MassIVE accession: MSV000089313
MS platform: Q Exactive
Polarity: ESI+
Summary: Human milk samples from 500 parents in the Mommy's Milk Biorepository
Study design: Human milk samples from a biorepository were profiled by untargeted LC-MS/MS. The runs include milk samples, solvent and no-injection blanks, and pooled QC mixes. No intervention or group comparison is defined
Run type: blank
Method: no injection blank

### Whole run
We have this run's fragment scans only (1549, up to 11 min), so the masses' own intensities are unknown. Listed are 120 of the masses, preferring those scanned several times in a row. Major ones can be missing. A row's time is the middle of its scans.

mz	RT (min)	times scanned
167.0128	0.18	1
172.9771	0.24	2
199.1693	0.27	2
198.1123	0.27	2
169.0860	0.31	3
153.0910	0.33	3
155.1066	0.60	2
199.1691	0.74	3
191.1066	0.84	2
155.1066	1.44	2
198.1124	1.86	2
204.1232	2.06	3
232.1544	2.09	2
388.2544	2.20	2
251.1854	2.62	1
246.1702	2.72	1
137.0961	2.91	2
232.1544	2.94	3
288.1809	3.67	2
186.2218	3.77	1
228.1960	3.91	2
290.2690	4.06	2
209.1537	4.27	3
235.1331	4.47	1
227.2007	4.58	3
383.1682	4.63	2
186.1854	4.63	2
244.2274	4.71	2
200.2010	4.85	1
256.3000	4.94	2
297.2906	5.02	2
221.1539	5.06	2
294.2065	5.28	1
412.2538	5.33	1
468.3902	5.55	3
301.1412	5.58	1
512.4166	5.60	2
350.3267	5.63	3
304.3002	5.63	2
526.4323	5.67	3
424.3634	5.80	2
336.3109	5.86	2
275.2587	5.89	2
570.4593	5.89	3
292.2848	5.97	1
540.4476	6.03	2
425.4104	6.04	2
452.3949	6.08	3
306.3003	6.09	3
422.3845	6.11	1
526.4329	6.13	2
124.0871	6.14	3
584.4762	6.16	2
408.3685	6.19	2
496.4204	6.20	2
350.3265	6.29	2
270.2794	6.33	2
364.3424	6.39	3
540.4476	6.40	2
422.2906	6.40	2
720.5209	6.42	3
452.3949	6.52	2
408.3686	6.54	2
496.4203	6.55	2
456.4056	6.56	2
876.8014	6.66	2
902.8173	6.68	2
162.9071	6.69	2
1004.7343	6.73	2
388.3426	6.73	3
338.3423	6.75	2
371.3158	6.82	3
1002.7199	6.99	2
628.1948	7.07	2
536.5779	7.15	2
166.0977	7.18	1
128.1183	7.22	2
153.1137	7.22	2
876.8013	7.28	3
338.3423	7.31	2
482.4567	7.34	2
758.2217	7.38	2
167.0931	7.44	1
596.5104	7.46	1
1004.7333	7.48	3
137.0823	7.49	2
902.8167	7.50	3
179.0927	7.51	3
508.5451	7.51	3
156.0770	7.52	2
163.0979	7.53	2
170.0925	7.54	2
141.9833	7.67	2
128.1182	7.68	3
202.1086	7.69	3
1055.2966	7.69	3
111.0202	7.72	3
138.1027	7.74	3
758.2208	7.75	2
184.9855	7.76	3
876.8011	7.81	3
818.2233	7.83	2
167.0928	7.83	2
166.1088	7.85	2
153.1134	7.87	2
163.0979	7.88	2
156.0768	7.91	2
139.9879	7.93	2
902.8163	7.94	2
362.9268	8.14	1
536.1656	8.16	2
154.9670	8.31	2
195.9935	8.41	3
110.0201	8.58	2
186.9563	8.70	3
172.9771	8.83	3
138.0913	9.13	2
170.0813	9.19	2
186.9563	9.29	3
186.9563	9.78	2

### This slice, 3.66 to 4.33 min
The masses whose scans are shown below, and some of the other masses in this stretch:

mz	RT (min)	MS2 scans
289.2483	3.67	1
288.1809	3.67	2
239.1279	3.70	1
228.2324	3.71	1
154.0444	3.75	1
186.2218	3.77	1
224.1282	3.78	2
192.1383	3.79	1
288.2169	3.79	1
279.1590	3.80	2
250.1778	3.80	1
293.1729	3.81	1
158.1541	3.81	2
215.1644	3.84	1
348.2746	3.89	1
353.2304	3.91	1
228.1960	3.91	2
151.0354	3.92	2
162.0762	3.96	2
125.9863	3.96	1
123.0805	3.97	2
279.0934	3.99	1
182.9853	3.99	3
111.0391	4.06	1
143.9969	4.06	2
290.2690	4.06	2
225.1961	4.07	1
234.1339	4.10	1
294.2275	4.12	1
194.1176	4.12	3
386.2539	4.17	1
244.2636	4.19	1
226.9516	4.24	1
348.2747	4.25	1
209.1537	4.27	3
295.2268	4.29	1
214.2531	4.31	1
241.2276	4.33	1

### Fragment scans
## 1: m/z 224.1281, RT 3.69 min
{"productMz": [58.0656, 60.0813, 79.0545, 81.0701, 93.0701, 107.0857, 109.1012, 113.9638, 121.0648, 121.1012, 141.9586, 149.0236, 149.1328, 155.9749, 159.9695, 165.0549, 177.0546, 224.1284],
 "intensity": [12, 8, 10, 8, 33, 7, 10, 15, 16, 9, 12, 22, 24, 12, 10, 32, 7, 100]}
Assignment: Composition C12H18NO3+; not identified further. Confidence 0.93.

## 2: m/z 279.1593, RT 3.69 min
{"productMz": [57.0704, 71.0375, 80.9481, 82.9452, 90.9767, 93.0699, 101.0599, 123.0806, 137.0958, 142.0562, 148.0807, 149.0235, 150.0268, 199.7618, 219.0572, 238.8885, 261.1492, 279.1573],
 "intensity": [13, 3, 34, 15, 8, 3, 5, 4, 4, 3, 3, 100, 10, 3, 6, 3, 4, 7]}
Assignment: Likely formula C16H22O4 ([M+H]+, ion C16H23O4+). Confidence 0.96.

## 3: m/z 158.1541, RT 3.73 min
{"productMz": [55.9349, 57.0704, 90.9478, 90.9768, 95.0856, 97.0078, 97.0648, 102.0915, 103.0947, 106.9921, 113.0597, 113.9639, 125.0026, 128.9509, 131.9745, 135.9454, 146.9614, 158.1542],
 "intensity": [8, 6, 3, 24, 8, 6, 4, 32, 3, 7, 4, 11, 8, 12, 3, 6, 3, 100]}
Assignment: Losses from the precursor: C4H8 to 102.0915. Likely formula C9H19NO ([M+H]+, ion C9H20NO+).

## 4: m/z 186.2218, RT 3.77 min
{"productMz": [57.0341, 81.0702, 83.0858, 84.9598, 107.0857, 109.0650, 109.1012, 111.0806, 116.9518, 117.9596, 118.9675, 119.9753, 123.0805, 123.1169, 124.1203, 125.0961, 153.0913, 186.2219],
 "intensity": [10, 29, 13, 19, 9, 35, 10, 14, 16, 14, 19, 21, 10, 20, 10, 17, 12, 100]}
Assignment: Tentative composition C12H28N+. The call may need more than this one scan. Some main peaks are unassigned, so the spectrum may be mixed.

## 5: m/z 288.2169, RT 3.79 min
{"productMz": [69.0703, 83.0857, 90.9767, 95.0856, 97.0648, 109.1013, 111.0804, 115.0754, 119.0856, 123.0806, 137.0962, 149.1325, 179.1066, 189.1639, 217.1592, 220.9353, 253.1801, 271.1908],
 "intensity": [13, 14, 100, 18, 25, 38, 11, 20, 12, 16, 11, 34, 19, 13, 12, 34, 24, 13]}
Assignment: Losses from the precursor: NH3 to 271.1908, H2O + NH3 to 253.1801. Fragments: 149.1325 C11H17+, 109.1013 C8H13+, 97.0648 C6H9O+. Likely formula C15H26O4 ([M+NH4]+, ion C15H30NO4+). Confidence 0.83.

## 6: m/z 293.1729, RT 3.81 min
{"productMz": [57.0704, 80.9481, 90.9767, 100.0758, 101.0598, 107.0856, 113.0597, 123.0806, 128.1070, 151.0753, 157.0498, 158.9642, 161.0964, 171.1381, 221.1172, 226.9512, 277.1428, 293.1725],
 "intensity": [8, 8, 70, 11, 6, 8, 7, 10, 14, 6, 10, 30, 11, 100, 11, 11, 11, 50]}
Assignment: Comes out with scan 5, and the two masses fit one molecule, C15H26O4, as [M+NH4]+ there and [M+Na]+ here. The ion is then C15H26NaO4+.

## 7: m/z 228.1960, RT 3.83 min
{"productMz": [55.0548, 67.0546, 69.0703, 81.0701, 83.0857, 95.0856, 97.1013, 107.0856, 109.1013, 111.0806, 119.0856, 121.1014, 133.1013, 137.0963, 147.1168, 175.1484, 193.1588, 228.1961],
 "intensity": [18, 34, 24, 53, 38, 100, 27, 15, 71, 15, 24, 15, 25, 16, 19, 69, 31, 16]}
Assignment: Composition C13H26NO2+; not identified further. Confidence 1.00. Class: Fatty Acyls.

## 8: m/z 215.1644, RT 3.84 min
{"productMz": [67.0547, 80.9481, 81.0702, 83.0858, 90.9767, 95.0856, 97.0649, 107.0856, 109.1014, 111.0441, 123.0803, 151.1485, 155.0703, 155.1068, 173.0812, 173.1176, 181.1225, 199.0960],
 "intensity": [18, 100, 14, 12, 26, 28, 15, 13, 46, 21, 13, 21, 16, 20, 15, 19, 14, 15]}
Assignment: Losses from the precursor: C3H6 to 173.1176, CH2O2 + H2O to 151.1485. Assigned ions: 151.1485 C11H19+, 111.0441 C6H7O2+, 109.1014 C8H13+, 95.0856 C7H11+. Tentative composition C12H23O3+. Confidence 0.76.

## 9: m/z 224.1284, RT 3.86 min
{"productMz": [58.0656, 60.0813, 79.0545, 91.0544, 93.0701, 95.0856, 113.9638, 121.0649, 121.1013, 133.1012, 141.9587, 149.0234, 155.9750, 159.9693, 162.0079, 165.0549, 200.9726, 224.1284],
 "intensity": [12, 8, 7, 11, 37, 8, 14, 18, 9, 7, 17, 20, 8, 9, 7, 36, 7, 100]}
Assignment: Peaks explained: 165.0549 C9H9O3+, 121.0649 C8H9O+, 93.0701 C7H9+, 58.0656 C3H8N+. Composition C12H18NO3+; not identified further. Confidence 0.93.

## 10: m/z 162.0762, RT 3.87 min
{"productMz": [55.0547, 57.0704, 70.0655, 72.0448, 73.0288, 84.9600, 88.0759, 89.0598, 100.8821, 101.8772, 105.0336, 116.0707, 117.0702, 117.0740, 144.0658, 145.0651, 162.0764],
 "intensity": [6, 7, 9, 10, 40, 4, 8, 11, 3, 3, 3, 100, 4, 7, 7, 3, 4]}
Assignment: Likely formula C6H11NO4 ([M+H]+, ion C6H12NO4+). Confidence 0.88. Class: Carboxylic acids and derivatives.

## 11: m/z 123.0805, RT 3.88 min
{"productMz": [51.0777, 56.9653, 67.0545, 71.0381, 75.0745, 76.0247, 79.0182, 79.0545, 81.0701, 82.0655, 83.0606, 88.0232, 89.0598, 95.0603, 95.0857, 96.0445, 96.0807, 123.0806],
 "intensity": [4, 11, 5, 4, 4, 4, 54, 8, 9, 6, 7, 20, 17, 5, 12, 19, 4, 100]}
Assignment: Likely formula C8H10O ([M+H]+, ion C8H11O+). Confidence 0.94.

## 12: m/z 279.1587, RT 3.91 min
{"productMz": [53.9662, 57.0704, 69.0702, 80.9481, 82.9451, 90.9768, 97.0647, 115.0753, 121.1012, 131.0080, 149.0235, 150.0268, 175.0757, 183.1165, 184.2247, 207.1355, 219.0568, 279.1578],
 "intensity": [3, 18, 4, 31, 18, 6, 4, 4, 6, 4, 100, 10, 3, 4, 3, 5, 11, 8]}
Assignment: Likely formula C16H22O4 ([M+H]+, ion C16H23O4+). Confidence 0.90. Class: Benzene and substituted derivatives.
Ranked candidates for C16H22O4 [M+H]+:
- 0.13 Dibutyl phthalate, CCCCOC(=O)c1ccccc1C(=O)OCCCC
- 0.05 Diisobutyl phthalate, CC(C)COC(=O)c1ccccc1C(=O)OCC(C)C
- 0.04 O=C1CCC2(CC1)OOC1(O2)C2CC3CC(C2)CC1C3
- 0.03 MEHP, CCCCC(CC)COC(=O)c1ccccc1C(=O)O
- 0.75 none of these

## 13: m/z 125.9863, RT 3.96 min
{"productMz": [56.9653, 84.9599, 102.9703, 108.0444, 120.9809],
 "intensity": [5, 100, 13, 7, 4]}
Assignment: Reads as calcium adduct ion (CaC3H4NO2+). Confidence 0.65.

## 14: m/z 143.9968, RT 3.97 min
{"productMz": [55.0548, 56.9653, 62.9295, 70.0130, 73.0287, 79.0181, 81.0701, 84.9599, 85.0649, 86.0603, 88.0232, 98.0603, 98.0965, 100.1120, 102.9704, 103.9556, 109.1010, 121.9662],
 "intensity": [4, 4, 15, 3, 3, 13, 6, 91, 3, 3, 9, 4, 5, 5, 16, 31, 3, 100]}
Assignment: Likely inorganic or metal-containing ion. A better scan would help confirm this. Confidence 0.78.

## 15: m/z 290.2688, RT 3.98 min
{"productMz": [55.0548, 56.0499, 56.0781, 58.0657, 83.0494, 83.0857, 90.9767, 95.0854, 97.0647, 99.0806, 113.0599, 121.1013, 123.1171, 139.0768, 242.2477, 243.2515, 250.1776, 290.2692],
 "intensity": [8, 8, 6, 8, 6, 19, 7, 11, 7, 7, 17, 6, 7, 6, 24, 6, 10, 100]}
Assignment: Tentative composition C16H36NO3+. A better scan would help confirm this. Confidence 0.87.

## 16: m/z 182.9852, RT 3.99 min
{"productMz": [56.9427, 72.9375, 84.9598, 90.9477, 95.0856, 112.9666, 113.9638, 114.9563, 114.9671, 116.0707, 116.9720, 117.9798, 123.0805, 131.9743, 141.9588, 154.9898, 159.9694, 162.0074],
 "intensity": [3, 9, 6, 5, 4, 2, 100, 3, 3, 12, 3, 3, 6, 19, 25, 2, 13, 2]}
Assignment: Likely inorganic or metal-containing ion. Confidence 0.80.

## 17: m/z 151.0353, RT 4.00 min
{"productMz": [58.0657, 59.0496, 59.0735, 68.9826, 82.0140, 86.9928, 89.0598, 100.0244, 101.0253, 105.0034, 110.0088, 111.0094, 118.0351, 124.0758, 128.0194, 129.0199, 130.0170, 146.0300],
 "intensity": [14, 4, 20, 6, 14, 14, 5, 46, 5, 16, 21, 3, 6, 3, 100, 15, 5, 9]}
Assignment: Reads as magnesium adduct ion (MgC5H7N2O2+). A better scan would help confirm this. Confidence 0.77.

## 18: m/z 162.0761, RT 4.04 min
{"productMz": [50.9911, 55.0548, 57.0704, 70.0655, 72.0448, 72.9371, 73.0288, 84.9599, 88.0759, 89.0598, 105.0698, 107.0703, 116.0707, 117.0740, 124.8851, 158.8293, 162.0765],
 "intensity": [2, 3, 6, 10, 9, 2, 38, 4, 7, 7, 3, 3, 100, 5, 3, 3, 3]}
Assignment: Likely formula C6H11NO4 ([M+H]+, ion C6H12NO4+). Confidence 0.89.

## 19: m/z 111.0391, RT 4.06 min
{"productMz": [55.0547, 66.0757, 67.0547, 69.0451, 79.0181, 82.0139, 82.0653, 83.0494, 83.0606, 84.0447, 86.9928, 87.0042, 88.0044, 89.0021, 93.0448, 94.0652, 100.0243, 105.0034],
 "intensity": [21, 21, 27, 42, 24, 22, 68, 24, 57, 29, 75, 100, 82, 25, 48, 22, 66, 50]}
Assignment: No confident formula. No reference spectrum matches.

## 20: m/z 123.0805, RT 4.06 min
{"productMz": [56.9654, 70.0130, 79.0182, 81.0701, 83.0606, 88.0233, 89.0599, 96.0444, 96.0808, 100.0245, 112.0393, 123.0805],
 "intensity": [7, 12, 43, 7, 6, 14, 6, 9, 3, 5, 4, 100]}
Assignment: Losses from the precursor: C2H2O to 81.0701. Assigned product ions: 81.0701 C6H9+, 79.0182 C5H3O+. Likely formula C8H10O ([M+H]+, ion C8H11O+).

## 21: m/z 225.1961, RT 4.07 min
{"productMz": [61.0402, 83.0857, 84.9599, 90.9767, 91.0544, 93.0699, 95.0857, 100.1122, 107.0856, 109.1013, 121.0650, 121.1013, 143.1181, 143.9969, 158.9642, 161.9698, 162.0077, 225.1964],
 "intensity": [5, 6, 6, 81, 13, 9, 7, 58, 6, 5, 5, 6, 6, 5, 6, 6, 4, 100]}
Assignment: Tentative composition C13H25N2O+. The call may need more than this one scan.

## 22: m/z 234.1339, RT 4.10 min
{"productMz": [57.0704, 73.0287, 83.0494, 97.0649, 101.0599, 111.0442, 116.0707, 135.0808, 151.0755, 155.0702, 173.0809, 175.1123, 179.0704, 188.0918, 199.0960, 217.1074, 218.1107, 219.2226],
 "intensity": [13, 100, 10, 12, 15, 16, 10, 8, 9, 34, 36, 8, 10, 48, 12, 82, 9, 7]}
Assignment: Fragment formulas: 217.1074 C10H17O5+, 188.0918 C8H14NO4+, 173.0809 C8H13O4+, 73.0287 C3H5O2+. Composition C10H20NO5+; not identified further. Confidence 1.00.

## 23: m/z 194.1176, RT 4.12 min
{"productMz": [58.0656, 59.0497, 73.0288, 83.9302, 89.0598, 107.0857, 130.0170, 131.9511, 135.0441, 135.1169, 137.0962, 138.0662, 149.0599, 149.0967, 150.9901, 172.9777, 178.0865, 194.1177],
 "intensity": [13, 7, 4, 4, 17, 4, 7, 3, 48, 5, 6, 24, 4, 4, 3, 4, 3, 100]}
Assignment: Composition C11H16NO2+; not identified further. Confidence 0.99.
Ranked candidates:
- 0.22 (3-carboxyphenyl)methyl-trimethylazanium, C[N+](C)(C)Cc1cccc(C(=O)O)c1 as [M]+
- 0.17 (4-carboxyphenyl)methyl-trimethylazanium, C[N+](C)(C)Cc1ccc(C(=O)O)cc1 as [M]+
- 0.11 1,3-Benzodioxolylbutanamine, CCC(N)Cc1ccc2c(c1)OCO2 as [M+H]+
- 0.03 C[N+](C)(C)CC(=O)c1ccc(O)cc1 as [M]+ (in silico)
- 0.47 none of these

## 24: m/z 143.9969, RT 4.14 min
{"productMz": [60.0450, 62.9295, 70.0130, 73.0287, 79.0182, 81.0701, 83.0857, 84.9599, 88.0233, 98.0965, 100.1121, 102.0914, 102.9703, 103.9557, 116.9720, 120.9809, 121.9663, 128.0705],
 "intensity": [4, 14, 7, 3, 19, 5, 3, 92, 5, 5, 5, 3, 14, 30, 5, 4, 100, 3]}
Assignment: Likely inorganic or metal-containing ion. A better scan would help confirm this. Confidence 0.78.

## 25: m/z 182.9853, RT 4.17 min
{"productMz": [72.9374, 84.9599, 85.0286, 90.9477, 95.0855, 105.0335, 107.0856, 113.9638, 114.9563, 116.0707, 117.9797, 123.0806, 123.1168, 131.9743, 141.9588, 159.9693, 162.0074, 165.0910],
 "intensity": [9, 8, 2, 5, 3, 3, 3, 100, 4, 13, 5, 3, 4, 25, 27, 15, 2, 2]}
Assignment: Likely inorganic or metal-containing ion. Confidence 0.80.

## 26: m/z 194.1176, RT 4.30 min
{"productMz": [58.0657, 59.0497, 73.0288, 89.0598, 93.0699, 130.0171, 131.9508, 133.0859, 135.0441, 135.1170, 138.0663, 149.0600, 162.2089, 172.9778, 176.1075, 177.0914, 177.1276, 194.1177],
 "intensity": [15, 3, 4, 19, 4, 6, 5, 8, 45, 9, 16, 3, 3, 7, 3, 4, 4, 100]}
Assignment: Peaks explained: 135.1170 C10H15+, 135.0441 C8H7O2+, 58.0657 C3H8N+. Composition C11H16NO2+; not identified further. Confidence 0.99.
Ranked candidates:
- 0.22 (3-carboxyphenyl)methyl-trimethylazanium, C[N+](C)(C)Cc1cccc(C(=O)O)c1 as [M]+
- 0.17 (4-carboxyphenyl)methyl-trimethylazanium, C[N+](C)(C)Cc1ccc(C(=O)O)cc1 as [M]+
- 0.11 1,3-Benzodioxolylbutanamine, CCC(N)Cc1ccc2c(c1)OCO2 as [M+H]+
- 0.03 C[N+](C)(C)CC(=O)c1ccc(O)cc1 as [M]+ (in silico)
- 0.47 none of these

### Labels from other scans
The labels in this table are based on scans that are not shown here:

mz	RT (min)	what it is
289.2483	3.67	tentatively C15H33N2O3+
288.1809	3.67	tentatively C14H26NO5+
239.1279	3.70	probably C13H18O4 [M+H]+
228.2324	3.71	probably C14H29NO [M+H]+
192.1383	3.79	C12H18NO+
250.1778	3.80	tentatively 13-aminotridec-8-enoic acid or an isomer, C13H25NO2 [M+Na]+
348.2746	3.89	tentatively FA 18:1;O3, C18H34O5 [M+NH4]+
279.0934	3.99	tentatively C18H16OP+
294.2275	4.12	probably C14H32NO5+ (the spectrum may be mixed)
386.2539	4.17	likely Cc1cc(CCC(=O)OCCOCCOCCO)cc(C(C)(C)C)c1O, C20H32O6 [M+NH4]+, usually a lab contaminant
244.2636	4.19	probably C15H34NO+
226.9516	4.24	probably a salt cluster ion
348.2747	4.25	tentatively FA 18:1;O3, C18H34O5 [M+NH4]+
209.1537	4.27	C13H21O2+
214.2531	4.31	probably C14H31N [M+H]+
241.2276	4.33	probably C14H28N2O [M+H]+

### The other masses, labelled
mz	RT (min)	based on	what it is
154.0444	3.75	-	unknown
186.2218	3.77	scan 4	tentatively C12H28N+ (the spectrum may be mixed)
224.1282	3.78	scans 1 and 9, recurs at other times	C12H18NO3+ (perhaps background, or a peak's tail)
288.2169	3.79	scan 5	probably C15H26O4 [M+NH4]+
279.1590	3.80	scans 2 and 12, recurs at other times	probably C16H22O4 [M+H]+ (perhaps background, or a peak's tail)
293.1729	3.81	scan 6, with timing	probably [M+Na]+ of the molecule that gives 288.2169 (C15H26O4)
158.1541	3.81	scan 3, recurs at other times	probably C9H19NO [M+H]+ (perhaps background, or a peak's tail)
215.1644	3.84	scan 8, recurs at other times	tentatively C12H23O3+ (perhaps background, or a peak's tail)
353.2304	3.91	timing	probably [M+Na]+ of the molecule that gives 348.2746 (tentatively FA 18:1;O3)
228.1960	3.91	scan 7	C13H26NO2+
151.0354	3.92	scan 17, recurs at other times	probably a magnesium adduct ion (perhaps background, or a peak's tail)
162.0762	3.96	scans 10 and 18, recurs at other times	probably C6H11NO4 [M+H]+ (perhaps background, or a peak's tail)
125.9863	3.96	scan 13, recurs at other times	probably a calcium adduct ion (perhaps background, or a peak's tail)
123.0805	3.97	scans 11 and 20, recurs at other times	probably C8H10O [M+H]+ (perhaps background, or a peak's tail)
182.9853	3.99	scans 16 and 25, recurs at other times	probably an inorganic or metal-containing ion (perhaps background, or a peak's tail)
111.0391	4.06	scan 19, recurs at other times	unknown (perhaps background, or a peak's tail)
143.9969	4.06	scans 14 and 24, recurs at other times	probably an inorganic or metal-containing ion (perhaps background, or a peak's tail)
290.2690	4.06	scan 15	tentatively C16H36NO3+
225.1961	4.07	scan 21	tentatively C13H25N2O+
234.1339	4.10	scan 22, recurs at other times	C10H20NO5+ (perhaps background, or a peak's tail)
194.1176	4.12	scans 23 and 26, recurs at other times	C11H16NO2+ (perhaps background, or a peak's tail)
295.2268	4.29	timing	probably [M+H-2H2O]+ of the molecule that gives 348.2747 (tentatively FA 18:1;O3)

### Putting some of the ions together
- At 3.79 min, 2 masses probably come from one molecule, C15H26O4: 288.2169 [M+NH4]+ and 293.1729 [M+Na]+.
- At 3.89 min, 2 masses probably come from one molecule, tentatively FA 18:1;O3 (C18H34O5): 348.2746 [M+NH4]+ and 353.2304 [M+Na]+.
- At 4.25 min, 2 masses probably come from one molecule, tentatively FA 18:1;O3 (C18H34O5): 348.2747 [M+NH4]+ and 295.2268 [M+H-2H2O]+.